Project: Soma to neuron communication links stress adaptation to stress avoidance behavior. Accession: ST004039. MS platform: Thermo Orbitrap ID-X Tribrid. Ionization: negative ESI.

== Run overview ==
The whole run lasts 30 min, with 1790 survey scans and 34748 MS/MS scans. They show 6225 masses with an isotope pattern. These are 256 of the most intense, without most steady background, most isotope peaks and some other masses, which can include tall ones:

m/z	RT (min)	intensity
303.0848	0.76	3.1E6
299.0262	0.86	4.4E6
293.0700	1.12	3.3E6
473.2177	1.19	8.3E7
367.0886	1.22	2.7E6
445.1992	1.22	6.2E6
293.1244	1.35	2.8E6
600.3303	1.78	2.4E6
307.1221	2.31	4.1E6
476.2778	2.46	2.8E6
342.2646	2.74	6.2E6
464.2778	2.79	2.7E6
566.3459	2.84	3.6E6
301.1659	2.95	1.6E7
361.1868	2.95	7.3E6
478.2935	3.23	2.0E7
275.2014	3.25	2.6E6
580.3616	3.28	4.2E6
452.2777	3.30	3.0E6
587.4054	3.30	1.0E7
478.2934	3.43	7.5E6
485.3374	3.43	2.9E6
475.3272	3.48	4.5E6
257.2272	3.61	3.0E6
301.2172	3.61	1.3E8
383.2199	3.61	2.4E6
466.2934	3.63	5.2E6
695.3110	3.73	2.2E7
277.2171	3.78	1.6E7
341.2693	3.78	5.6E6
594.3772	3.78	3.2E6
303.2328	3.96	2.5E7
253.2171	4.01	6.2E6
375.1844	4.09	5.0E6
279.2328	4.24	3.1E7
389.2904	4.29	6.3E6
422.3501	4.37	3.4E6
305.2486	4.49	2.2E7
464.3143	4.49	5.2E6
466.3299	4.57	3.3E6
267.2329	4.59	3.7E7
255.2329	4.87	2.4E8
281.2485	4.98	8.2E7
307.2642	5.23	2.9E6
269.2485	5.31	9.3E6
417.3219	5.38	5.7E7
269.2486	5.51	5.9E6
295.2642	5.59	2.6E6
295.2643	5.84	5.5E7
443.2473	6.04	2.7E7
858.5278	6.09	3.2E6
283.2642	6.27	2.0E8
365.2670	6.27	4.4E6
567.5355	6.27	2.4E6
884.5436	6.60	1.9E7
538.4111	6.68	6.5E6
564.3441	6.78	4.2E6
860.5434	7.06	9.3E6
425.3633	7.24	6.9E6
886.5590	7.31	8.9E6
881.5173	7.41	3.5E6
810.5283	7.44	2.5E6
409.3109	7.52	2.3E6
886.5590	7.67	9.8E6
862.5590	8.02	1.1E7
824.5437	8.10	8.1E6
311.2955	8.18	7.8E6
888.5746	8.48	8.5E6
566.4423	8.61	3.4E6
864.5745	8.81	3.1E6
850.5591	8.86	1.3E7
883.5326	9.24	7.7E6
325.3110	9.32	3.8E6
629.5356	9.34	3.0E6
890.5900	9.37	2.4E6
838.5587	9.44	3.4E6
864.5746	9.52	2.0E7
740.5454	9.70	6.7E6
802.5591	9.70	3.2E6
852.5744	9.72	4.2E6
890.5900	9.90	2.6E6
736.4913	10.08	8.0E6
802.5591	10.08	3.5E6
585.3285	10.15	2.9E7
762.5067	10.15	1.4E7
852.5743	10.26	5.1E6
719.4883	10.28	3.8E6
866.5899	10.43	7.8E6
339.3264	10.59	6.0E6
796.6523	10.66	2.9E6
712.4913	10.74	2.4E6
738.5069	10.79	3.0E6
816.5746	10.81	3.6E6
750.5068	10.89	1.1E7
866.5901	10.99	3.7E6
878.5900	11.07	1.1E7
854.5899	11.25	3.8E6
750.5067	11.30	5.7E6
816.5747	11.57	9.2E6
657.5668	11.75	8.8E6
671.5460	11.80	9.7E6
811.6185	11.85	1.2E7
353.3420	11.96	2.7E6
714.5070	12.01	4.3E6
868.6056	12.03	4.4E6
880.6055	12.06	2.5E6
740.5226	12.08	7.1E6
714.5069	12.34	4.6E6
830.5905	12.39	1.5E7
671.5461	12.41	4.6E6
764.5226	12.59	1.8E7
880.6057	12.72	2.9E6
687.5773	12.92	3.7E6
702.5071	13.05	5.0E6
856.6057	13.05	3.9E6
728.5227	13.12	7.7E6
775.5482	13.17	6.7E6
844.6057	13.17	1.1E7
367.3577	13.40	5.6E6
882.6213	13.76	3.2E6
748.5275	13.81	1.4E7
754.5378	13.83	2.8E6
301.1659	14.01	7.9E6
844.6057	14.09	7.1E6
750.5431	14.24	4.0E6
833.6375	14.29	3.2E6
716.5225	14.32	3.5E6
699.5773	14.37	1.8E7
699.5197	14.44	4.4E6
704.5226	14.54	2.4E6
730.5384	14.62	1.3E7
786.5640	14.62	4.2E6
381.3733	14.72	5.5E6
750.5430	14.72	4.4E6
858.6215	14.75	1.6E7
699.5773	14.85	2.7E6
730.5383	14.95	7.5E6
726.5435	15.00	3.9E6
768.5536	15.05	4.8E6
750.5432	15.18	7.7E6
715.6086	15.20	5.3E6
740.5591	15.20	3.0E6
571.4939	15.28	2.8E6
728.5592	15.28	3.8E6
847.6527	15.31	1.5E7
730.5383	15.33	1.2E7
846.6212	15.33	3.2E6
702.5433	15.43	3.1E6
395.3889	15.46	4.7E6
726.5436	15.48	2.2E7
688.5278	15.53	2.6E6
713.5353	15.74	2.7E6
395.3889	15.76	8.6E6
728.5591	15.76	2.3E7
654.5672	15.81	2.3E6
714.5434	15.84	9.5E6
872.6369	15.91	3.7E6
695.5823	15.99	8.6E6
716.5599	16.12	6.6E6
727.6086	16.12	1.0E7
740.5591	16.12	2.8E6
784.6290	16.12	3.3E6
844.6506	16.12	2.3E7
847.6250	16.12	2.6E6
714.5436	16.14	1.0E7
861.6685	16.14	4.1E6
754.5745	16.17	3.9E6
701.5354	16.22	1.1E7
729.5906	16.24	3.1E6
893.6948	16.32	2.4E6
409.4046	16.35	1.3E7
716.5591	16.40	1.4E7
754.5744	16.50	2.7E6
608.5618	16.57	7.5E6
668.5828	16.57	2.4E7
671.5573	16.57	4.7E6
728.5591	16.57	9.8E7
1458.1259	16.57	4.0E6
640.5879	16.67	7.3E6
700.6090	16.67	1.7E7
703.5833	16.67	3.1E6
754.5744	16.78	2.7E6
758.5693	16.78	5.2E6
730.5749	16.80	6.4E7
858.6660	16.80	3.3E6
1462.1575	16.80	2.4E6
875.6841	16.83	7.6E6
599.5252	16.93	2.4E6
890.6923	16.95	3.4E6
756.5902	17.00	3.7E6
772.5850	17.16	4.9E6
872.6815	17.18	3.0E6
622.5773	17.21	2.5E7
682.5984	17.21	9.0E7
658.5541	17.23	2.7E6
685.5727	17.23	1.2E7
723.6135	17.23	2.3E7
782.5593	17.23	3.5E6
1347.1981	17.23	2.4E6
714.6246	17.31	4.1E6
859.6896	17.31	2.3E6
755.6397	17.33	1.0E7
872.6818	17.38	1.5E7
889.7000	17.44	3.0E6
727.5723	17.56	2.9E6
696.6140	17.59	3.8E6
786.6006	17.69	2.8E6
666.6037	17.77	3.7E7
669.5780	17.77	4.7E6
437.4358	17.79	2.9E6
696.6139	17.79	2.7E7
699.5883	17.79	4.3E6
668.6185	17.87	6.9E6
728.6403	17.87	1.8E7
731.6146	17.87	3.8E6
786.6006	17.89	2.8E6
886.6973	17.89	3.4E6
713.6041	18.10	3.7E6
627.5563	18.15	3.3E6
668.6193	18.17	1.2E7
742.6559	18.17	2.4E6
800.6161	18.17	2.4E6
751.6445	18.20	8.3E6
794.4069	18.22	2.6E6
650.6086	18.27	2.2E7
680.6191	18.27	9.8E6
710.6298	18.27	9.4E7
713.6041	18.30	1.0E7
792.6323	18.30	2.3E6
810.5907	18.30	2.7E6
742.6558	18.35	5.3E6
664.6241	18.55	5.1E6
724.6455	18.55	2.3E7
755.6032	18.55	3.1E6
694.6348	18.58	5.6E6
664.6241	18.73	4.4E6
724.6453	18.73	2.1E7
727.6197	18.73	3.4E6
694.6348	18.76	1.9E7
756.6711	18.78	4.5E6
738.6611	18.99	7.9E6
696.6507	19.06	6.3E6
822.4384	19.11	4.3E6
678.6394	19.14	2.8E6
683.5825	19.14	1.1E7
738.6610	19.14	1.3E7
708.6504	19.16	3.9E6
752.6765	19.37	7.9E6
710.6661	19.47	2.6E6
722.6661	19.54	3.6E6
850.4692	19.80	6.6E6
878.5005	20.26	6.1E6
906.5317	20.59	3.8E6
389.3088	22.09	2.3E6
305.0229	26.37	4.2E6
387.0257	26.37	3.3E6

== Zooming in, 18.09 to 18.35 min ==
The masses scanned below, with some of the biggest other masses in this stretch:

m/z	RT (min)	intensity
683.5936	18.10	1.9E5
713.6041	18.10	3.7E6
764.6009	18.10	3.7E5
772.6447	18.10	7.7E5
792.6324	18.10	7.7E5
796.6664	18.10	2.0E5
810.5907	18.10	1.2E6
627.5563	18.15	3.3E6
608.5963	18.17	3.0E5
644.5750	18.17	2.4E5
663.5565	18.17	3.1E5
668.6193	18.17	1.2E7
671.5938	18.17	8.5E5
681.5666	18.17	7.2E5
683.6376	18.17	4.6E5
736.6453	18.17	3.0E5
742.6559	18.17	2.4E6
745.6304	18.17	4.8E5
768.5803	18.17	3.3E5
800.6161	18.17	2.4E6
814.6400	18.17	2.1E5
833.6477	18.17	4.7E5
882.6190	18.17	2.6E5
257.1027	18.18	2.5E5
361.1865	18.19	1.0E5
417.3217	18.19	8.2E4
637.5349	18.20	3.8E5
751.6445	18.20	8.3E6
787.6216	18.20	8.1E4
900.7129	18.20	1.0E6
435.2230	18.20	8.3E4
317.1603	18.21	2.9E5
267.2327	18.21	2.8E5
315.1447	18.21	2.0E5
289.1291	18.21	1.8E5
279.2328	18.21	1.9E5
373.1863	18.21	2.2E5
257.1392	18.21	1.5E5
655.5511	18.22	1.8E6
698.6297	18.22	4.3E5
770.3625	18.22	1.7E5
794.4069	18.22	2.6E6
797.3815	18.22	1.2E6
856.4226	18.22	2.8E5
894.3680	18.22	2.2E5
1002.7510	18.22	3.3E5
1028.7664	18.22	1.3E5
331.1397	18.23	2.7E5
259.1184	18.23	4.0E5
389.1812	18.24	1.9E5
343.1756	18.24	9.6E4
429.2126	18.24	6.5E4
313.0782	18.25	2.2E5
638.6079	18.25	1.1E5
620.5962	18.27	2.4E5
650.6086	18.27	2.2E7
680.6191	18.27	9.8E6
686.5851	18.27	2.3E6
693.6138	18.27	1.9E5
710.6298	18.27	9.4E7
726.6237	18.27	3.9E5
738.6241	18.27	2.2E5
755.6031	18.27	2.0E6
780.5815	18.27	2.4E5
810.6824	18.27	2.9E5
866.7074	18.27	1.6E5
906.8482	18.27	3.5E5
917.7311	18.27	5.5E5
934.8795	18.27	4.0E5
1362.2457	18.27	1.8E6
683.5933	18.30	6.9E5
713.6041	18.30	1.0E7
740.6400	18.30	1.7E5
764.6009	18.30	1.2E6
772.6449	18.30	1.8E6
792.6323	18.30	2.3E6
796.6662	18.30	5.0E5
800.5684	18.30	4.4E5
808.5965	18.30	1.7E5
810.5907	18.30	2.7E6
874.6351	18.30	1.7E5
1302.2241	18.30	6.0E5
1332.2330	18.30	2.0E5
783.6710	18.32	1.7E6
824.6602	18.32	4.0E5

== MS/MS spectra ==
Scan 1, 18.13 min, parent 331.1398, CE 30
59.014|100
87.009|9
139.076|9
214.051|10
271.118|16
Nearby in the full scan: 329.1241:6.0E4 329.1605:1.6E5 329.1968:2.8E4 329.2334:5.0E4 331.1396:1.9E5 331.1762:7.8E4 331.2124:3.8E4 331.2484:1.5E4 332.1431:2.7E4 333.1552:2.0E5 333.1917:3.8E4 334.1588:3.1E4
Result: Composition C15H23O8-; not identified further. Confidence 0.99.
Peaks: 59.014 C2H3O2- | 87.009 C3H3O3- | 139.076 C8H11O2- | 271.118 C13H19O6- (C2H4O2 lost)

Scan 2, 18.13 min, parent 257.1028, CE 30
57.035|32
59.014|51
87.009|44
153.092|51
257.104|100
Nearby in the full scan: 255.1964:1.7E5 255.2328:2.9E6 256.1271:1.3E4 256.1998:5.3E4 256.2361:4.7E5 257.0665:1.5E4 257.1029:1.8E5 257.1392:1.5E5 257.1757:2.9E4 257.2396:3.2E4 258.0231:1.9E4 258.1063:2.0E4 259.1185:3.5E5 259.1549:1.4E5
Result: Composition C12H17O6-; not identified further. Confidence 0.99.
Peaks: 57.035 C3H5O- | 59.014 C2H3O2- | 87.009 C3H3O3- | 153.092 C9H13O2- | 257.104 precursor

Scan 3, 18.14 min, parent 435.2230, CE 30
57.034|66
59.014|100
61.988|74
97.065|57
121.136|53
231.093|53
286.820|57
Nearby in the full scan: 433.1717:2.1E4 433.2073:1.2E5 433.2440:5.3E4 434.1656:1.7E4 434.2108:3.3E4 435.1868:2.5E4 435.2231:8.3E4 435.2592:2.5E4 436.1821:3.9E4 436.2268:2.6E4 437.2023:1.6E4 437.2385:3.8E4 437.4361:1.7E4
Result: Best ion formula, uncertain: C20H35O10-. This scan alone may not settle the call. Some main peaks are unassigned, so the spectrum may be mixed.

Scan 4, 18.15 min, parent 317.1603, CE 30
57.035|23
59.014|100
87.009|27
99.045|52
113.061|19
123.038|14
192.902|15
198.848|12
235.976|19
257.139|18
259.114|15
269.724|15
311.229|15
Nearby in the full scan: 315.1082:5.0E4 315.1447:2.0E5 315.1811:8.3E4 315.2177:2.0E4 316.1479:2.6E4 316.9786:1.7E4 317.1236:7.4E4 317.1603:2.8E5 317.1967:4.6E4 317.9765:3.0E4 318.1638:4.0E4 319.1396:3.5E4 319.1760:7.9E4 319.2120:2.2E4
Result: Composition C15H25O7-; not identified further. Confidence 0.92.
Peaks: 57.035 C3H5O- | 59.014 C2H3O2- | 87.009 C3H3O3- | 99.045 C5H7O2- | 113.061 C6H9O2- | 257.139 C13H21O5- (C2H4O2 lost)

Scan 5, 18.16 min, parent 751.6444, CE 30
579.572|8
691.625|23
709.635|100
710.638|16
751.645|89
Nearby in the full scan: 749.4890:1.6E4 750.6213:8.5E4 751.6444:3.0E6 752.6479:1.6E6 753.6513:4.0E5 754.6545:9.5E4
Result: Composition C46H87O7-; not identified further. Confidence 0.96.
Peaks: 579.572 C38H75O3- | 691.625 C44H83O5- (C2H4O2 lost) | 709.635 C44H85O6- (C2H2O lost) | 751.645 precursor

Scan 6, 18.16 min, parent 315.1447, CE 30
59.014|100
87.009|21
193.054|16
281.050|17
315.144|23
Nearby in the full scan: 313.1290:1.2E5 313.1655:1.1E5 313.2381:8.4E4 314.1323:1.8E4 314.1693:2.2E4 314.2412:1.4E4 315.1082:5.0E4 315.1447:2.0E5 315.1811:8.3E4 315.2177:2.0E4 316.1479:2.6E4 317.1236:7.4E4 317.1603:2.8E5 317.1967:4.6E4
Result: Best ion formula, uncertain: C15H23O7-. This scan alone may not settle the call. Confidence 0.90.
Peaks: 59.014 C2H3O2- | 87.009 C3H3O3- | 315.144 precursor

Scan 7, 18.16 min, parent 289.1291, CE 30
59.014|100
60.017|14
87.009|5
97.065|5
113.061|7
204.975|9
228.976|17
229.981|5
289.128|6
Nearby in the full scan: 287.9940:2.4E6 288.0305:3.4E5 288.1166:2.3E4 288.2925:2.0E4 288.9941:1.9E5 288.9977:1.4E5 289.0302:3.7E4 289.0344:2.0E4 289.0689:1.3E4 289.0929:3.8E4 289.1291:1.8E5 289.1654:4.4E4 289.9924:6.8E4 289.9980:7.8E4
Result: Best ion formula, uncertain: C13H21O7-. This scan alone may not settle the call. Confidence 0.79. The spectrum may be mixed.
Peaks: 59.014 C2H3O2- | 87.009 C3H3O3- | 97.065 C6H9O- | 113.061 C6H9O2- | 289.128 precursor

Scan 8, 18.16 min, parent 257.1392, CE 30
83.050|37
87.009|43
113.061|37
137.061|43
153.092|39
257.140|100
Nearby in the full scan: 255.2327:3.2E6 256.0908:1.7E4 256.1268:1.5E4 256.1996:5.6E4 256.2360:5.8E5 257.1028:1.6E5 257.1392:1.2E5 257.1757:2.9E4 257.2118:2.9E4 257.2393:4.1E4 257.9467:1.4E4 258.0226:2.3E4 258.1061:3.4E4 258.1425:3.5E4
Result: Composition C13H21O5-; not identified further. Confidence 0.96.
Peaks: 83.050 C5H7O- | 87.009 C3H3O3- | 113.061 C6H9O2- | 137.061 C8H9O2- | 153.092 C9H13O2- | 257.140 precursor

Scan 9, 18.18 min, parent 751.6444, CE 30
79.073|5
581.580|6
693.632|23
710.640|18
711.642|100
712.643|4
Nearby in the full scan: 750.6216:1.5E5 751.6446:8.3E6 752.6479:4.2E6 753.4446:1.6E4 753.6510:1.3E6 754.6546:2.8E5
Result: Composition C46H87O7-; not identified further. This scan alone may not settle the call. Some main peaks are unassigned, so the spectrum may be mixed.

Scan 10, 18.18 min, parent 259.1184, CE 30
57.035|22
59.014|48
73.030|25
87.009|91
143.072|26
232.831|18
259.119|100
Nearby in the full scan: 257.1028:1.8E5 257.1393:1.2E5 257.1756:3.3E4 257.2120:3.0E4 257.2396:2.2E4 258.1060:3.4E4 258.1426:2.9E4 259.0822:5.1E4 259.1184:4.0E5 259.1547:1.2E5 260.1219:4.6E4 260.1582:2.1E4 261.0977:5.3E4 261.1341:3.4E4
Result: Composition C12H19O6-; not identified further. Confidence 1.00.
Peaks: 57.035 C3H5O- | 59.014 C2H3O2- | 73.030 C3H5O2- | 87.009 C3H3O3- | 259.119 precursor

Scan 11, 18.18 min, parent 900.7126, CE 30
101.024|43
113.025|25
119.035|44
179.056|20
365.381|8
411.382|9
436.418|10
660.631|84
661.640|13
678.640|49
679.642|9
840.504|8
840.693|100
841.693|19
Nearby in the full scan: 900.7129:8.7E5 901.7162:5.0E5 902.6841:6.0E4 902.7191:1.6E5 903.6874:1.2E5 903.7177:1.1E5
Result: Ion C51H98NO11-, likely [M+CH3COO]- of C49H95NO9; structure open. Confidence 0.99. Class: Sphingolipids.
Peaks: 101.024 C4H5O3- | 113.025 C5H5O3- | 119.035 C4H7O4- | 179.056 C6H11O6- | 660.631 C43H82NO3- | 678.640 C43H84NO4- | 840.693 C49H94NO9- (C2H4O2 lost)

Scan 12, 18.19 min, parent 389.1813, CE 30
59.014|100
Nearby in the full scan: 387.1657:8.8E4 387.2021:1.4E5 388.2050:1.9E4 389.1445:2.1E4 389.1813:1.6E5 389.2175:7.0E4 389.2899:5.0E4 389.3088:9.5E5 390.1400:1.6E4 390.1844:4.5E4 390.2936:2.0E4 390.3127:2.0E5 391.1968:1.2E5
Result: Best ion formula, uncertain: C18H29O9-. Confidence 0.67. The spectrum may be mixed.
Peaks: 59.014 C2H3O2-

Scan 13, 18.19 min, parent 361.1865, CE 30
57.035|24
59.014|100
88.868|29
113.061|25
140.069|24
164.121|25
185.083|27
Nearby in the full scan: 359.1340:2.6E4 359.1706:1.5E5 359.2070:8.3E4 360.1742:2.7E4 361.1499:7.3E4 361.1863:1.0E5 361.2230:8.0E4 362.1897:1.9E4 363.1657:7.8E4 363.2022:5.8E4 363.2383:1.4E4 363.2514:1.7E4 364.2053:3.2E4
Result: Composition C17H29O8-; not identified further. Confidence 0.99.
Peaks: 57.035 C3H5O- | 59.014 C2H3O2- | 113.061 C6H9O2- | 164.121 C11H16O-•

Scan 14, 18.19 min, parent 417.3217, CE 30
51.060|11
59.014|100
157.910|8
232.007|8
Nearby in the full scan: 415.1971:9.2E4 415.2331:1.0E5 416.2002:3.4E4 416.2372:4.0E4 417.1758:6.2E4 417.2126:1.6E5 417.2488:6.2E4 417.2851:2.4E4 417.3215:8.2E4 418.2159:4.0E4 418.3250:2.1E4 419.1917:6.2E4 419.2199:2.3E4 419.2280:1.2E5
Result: Composition C23H45O6-; not identified further. Confidence 0.94.
Peaks: 59.014 C2H3O2-

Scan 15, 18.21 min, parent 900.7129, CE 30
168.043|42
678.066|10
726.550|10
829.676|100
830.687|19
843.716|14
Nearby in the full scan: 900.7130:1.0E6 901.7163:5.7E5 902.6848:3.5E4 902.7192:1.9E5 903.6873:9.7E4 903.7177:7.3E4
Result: Ion C51H98NO11-, likely [M+CH3COO]- of C49H95NO9; structure open. This scan alone may not settle the call. Confidence 0.87.
Peaks: 168.043 C8H8O4-• | 726.550 C41H76NO9- | 829.676 C48H93O10- (C3H5NO lost)

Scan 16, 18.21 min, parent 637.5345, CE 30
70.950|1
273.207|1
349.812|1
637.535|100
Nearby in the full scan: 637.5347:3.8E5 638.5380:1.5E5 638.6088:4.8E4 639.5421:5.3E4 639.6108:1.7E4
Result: Best ion formula, uncertain: C46H69O-. This scan alone may not settle the call.

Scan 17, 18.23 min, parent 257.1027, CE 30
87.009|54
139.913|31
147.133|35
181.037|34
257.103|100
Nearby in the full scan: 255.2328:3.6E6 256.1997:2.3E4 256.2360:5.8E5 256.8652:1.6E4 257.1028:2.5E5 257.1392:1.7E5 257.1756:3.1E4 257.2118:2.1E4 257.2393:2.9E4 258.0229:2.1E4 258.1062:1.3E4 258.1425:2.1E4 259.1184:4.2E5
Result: Best ion formula, uncertain: C12H17O6-. The spectrum may be mixed.

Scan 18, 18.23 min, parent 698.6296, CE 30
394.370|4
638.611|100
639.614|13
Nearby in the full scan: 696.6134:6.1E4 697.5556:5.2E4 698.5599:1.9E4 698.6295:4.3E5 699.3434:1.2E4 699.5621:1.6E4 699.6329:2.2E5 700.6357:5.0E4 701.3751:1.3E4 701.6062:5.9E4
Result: Composition C42H84NO6-; not identified further. Confidence 1.00. Class: Sphingolipids.
Peaks: 638.611 C40H80NO4- (C2H4O2 lost)

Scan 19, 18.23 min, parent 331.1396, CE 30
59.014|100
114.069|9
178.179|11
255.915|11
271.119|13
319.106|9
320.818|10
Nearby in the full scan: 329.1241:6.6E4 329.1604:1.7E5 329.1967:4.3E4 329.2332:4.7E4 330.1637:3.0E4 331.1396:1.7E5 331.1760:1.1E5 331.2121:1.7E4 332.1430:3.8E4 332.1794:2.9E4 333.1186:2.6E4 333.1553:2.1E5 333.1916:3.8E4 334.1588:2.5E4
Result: Best ion formula, uncertain: C15H23O8-. Confidence 0.65.
Peaks: 59.014 C2H3O2- | 271.119 C13H19O6- (C2H4O2 lost)

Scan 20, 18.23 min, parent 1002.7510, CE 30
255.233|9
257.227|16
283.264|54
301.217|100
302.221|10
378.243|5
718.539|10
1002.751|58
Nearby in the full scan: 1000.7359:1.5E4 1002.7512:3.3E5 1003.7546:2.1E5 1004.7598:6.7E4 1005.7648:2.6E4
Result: Ion C59H105NO9P-, likely [M-H]- of C59H106NO9P; structure open. Confidence 0.99. Class: Glycerophospholipids.
Peaks: 255.233 C16H31O2- | 257.227 C19H29- | 283.264 C18H35O2- | 301.217 C20H29O2- | 378.243 C25H32NO2- | 718.539 C39H77NO8P- | 1002.751 precursor
Ranked candidates for C59H106NO9P [M-H]-: CCC=CCC=CCC=CCC=CCC=CCCCC(=O)OC(COC(=O)CCCCCCCCCCCCCCCCC)COP(=O)(O)OCCNC(=O)CCCCCCCCCCCCCCC: 28% | CCC=CCC=CCC=CCC=CCC=CCCCC(=O)OCC(COP(=O)(O)OCCNC(=O)CCCCCCCCCCCCCCC)OC(=O)CCCCCCCCCCCCCCCCC: 13% | not listed: 59%

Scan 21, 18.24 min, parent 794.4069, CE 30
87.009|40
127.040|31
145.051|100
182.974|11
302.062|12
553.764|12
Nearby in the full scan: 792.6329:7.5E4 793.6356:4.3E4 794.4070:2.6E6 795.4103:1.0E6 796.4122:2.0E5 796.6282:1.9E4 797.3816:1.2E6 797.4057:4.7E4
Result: No confident formula. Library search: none.

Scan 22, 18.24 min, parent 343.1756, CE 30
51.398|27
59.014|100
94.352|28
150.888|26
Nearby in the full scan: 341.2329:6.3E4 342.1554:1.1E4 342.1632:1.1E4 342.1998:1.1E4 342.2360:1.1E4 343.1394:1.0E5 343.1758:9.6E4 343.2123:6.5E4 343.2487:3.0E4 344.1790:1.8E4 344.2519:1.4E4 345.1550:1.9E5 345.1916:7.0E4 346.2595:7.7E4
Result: Composition C17H27O7-; not identified further. This scan alone may not settle the call. Confidence 0.96. The spectrum may be mixed.
Peaks: 59.014 C2H3O2-

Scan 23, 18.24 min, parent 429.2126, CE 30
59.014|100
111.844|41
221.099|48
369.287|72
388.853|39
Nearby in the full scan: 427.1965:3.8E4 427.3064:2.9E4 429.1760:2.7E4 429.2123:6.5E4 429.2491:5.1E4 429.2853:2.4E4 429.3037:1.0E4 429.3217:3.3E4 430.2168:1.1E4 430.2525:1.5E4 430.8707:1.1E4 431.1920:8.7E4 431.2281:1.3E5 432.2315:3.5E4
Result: Best ion formula, uncertain: C21H33O9-. This scan alone may not settle the call. Some main peaks are unassigned, so the spectrum may be mixed. The spectrum may be mixed.

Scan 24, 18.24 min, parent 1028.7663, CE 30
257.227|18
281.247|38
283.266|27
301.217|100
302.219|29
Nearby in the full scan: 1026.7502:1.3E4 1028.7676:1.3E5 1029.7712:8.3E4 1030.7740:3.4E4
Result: Ion C61H107NO9P-, likely [M-H]- of C61H108NO9P; structure open. Confidence 0.72. Class: Glycerophospholipids.
Peaks: 257.227 C19H29- | 301.217 C20H29O2-
Ranked candidates for C61H108NO9P [M-H]-: CCC=CCC=CCC=CCC=CCC=CCCCC(=O)OC(COC(=O)CCCCC=CCCCCCCCCCCC)COP(=O)(O)OCCNC(=O)CCCCCCCCCCCCCCCCC: 26% | CCC=CCC=CCC=CCC=CCC=CCCCC(=O)OC(COC(=O)CCCCCCCC=CCCCCCCCC)COP(=O)(O)OCCNC(=O)CCCCCCCCCCCCCCCCC: 12% | CCC=CCC=CCC=CCC=CCC=CCCCC(=O)OC(COC(=O)CCCCCCCCCC=CCCCCCC)COP(=O)(O)OCCNC(=O)CCCCCCCCCCCCCCCCC: 4% | CCCCCC=CCC=CCC=CCC=CCCCC(=O)NCCOP(=O)(O)OCC(COC(=O)CCCCCCCC=CCCCCCCCC)OC(=O)CCCCCCCC=CCCCCCCCC: 3% | not listed: 55%

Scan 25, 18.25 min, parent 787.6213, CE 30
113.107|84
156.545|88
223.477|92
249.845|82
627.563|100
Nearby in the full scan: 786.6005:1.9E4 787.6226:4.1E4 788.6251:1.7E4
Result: Comes out with scan 5, and the two masses fit one molecule, C46H88O7, as [M-H]- there and [M+Cl]- here. The ion is then C46H88ClO7-.

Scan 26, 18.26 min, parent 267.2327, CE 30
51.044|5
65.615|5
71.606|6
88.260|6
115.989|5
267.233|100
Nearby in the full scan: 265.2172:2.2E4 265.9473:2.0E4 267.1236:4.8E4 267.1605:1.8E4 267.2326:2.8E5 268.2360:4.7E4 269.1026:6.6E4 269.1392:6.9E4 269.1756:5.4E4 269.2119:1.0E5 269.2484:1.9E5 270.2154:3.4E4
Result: Best ion formula, uncertain: C17H31O2-. This scan alone may not settle the call.

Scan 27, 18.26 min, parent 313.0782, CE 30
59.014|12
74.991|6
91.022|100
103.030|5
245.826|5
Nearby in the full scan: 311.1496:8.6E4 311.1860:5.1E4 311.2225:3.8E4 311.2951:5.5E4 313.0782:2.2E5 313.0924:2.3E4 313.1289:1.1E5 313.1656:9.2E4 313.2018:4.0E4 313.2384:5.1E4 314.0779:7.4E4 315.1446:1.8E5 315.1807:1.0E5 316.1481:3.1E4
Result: Candidate ion formulas, none certain: C11H21O6S2-, score 0.21; C14H18ClN2O2S-, score 0.14. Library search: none. The spectrum may be mixed.

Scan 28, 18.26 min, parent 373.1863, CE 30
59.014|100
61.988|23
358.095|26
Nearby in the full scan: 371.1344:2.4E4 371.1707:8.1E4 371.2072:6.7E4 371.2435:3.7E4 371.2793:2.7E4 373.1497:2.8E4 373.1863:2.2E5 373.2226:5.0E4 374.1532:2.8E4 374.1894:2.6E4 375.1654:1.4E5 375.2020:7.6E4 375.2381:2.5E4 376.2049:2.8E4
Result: Best ion formula, uncertain: C18H29O8-. Confidence 0.64.
Peaks: 59.014 C2H3O2-

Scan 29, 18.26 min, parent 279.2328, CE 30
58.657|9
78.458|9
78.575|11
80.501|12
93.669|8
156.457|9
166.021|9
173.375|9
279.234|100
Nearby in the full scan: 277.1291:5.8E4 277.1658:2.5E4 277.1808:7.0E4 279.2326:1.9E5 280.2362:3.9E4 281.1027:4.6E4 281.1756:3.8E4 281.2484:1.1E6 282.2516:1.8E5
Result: Composition C18H31O2-; not identified further. Possibly formed in the source.

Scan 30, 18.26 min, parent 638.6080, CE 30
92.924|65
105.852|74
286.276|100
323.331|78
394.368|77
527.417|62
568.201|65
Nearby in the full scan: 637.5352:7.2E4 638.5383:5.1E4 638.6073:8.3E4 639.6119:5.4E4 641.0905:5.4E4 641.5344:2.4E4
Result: Best ion formula, uncertain: C40H80NO4-.

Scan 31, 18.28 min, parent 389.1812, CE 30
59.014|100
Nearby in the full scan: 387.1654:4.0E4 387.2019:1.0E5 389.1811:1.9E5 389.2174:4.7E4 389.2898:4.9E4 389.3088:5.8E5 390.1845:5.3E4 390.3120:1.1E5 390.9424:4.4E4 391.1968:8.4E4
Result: Composition C18H29O9-; not identified further. Confidence 0.92.
Peaks: 59.014 C2H3O2-

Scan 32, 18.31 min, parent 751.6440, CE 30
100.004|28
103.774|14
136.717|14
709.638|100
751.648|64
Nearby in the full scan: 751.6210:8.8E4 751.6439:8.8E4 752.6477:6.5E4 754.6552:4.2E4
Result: Composition C46H87O7-; not identified further. This scan alone may not settle the call. The spectrum may be mixed.

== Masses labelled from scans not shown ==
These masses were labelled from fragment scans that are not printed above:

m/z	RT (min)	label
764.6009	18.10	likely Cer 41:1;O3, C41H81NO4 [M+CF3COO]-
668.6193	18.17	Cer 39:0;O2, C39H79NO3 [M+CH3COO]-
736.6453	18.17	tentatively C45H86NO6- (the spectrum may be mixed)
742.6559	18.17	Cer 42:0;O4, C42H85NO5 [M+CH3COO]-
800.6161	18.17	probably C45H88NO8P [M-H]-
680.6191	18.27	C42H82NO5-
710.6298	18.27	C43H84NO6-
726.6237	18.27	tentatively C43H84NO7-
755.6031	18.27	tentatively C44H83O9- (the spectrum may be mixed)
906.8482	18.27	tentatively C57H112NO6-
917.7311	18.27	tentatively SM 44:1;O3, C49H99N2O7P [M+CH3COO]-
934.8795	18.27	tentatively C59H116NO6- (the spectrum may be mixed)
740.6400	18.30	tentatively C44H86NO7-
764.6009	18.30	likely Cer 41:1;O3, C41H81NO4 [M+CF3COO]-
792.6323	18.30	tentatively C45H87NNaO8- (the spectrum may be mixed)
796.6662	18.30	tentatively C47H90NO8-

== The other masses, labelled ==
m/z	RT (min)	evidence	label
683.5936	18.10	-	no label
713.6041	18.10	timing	probably [M+NO3]- of the molecule that gives 764.6009 (likely Cer 41:1;O3)
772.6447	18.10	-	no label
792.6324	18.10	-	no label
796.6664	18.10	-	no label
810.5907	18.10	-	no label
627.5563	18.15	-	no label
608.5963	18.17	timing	probably [M-H]- of the molecule that gives 668.6193 (Cer 39:0;O2)
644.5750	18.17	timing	probably [M+Cl]- of the molecule that gives 668.6193 (Cer 39:0;O2)
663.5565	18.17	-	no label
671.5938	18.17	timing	probably [M+NO3]- of the molecule that gives 668.6193 (Cer 39:0;O2)
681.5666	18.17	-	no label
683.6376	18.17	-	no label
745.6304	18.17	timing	probably [M+NO3]- of the molecule that gives 742.6559 (Cer 42:0;O4)
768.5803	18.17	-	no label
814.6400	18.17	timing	probably [M+NO3]- of the molecule that gives 751.6445 (C46H88O7)
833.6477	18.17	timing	probably [M-H+CH3COONa]- of the molecule that gives 751.6445 (C46H88O7)
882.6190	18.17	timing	probably [M-H+CH3COONa]- of the molecule that gives 800.6161 (C45H88NO8P)
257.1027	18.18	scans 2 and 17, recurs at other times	C12H17O6- (perhaps background, or a peak's tail)
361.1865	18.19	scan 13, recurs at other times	C17H29O8- (perhaps background, or a peak's tail)
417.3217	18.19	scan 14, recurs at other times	C23H45O6- (perhaps background, or a peak's tail)
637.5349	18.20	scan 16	tentatively C46H69O-
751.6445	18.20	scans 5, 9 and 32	C46H87O7-, which with 787.6216, 814.6400 and 833.6477 fits [M-H]- of C46H88O7
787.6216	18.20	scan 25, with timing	probably [M+Cl]- of the molecule that gives 751.6445 (C46H88O7)
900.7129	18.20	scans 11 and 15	probably C49H95NO9 [M+CH3COO]-
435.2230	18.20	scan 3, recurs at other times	tentatively C20H35O10- (the spectrum may be mixed) (perhaps background, or a peak's tail)
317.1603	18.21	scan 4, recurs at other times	C15H25O7- (perhaps background, or a peak's tail)
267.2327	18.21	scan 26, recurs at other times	tentatively C17H31O2- (perhaps background, or a peak's tail)
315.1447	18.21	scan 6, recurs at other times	tentatively C15H23O7- (perhaps background, or a peak's tail)
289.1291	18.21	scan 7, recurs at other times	tentatively C13H21O7- (the spectrum may be mixed) (perhaps background, or a peak's tail)
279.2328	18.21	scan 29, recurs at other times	probably C18H31O2- (perhaps background, or a peak's tail)
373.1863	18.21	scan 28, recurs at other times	tentatively C18H29O8- (perhaps background, or a peak's tail)
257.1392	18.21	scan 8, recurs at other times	C13H21O5- (perhaps background, or a peak's tail)
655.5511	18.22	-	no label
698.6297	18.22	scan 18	C42H84NO6-
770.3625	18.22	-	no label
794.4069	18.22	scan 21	no label
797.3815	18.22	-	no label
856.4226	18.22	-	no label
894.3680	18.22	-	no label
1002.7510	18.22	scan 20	probably C59H106NO9P [M-H]-
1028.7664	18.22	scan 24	probably C61H108NO9P [M-H]-
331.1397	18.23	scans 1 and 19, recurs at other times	C15H23O8- (perhaps background, or a peak's tail)
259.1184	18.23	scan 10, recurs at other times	C12H19O6- (perhaps background, or a peak's tail)
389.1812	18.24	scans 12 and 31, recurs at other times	tentatively C18H29O9- (the spectrum may be mixed) (perhaps background, or a peak's tail)
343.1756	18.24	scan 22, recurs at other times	probably C17H27O7- (the spectrum may be mixed) (perhaps background, or a peak's tail)
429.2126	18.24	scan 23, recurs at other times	tentatively C21H33O9- (the spectrum may be mixed) (perhaps background, or a peak's tail)
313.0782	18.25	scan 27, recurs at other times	no label (perhaps background, or a peak's tail)
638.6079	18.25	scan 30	tentatively C40H80NO4-
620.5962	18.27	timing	probably [M-H]- of the molecule that gives 680.6191 (C40H79NO3)
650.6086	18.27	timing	probably [M-H]- of the molecule that gives 764.6009 (likely Cer 41:1;O3)
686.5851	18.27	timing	probably [M+Cl]- of the molecule that gives 764.6009 (likely Cer 41:1;O3)
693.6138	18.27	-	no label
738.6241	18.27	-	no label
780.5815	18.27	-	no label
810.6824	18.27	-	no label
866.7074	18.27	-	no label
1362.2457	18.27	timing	probably [2M-H]- of the molecule that gives 726.6237 (tentatively C42H83NO5)
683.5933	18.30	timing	probably [M+NO3]- of the molecule that gives 680.6191 (C40H79NO3)
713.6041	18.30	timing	probably [M+NO3]- of the molecule that gives 764.6009 (likely Cer 41:1;O3)
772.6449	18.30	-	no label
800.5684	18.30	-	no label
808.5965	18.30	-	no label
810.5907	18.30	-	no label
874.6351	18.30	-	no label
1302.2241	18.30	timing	probably [2M-H]- of the molecule that gives 764.6009 (likely Cer 41:1;O3)
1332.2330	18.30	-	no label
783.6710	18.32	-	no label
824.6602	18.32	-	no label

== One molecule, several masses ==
- At 18.10 min, 2 masses probably come from one molecule, likely Cer 41:1;O3 (C41H81NO4): 764.6009 [M+CF3COO]- and 713.6041 [M+NO3]-.
- At 18.17 min, 4 masses probably come from one molecule, Cer 39:0;O2 (C39H79NO3): 668.6193 [M+CH3COO]-, 608.5963 [M-H]-, 644.5750 [M+Cl]- and 671.5938 [M+NO3]-.
- At 18.17 min, 2 masses probably come from one molecule, Cer 42:0;O4 (C42H85NO5): 742.6559 [M+CH3COO]- and 745.6304 [M+NO3]-.
- At 18.17 min, 2 masses probably come from one molecule, C45H88NO8P: 800.6161 [M-H]- and 882.6190 [M-H+CH3COONa]-.
- At 18.20 min, 4 masses probably come from one molecule, C46H88O7: 751.6445 [M-H]-, 787.6216 [M+Cl]-, 814.6400 [M+NO3]- and 833.6477 [M-H+CH3COONa]-.
- At 18.27 min, 3 masses probably come from one molecule, C40H79NO3: 680.6191 [M+CH3COO]-, 620.5962 [M-H]- and 683.5933 [M+NO3]-.
- At 18.27 min, 2 masses probably come from one molecule, C42H83NO5: 726.6237 [M+HCOO]- and 1362.2457 [2M-H]-.
- At 18.30 min, 5 masses probably come from one molecule, likely Cer 41:1;O3 (C41H81NO4): 764.6009 [M+CF3COO]-, 650.6086 [M-H]-, 686.5851 [M+Cl]-, 713.6041 [M+NO3]- and 1302.2241 [2M-H]-.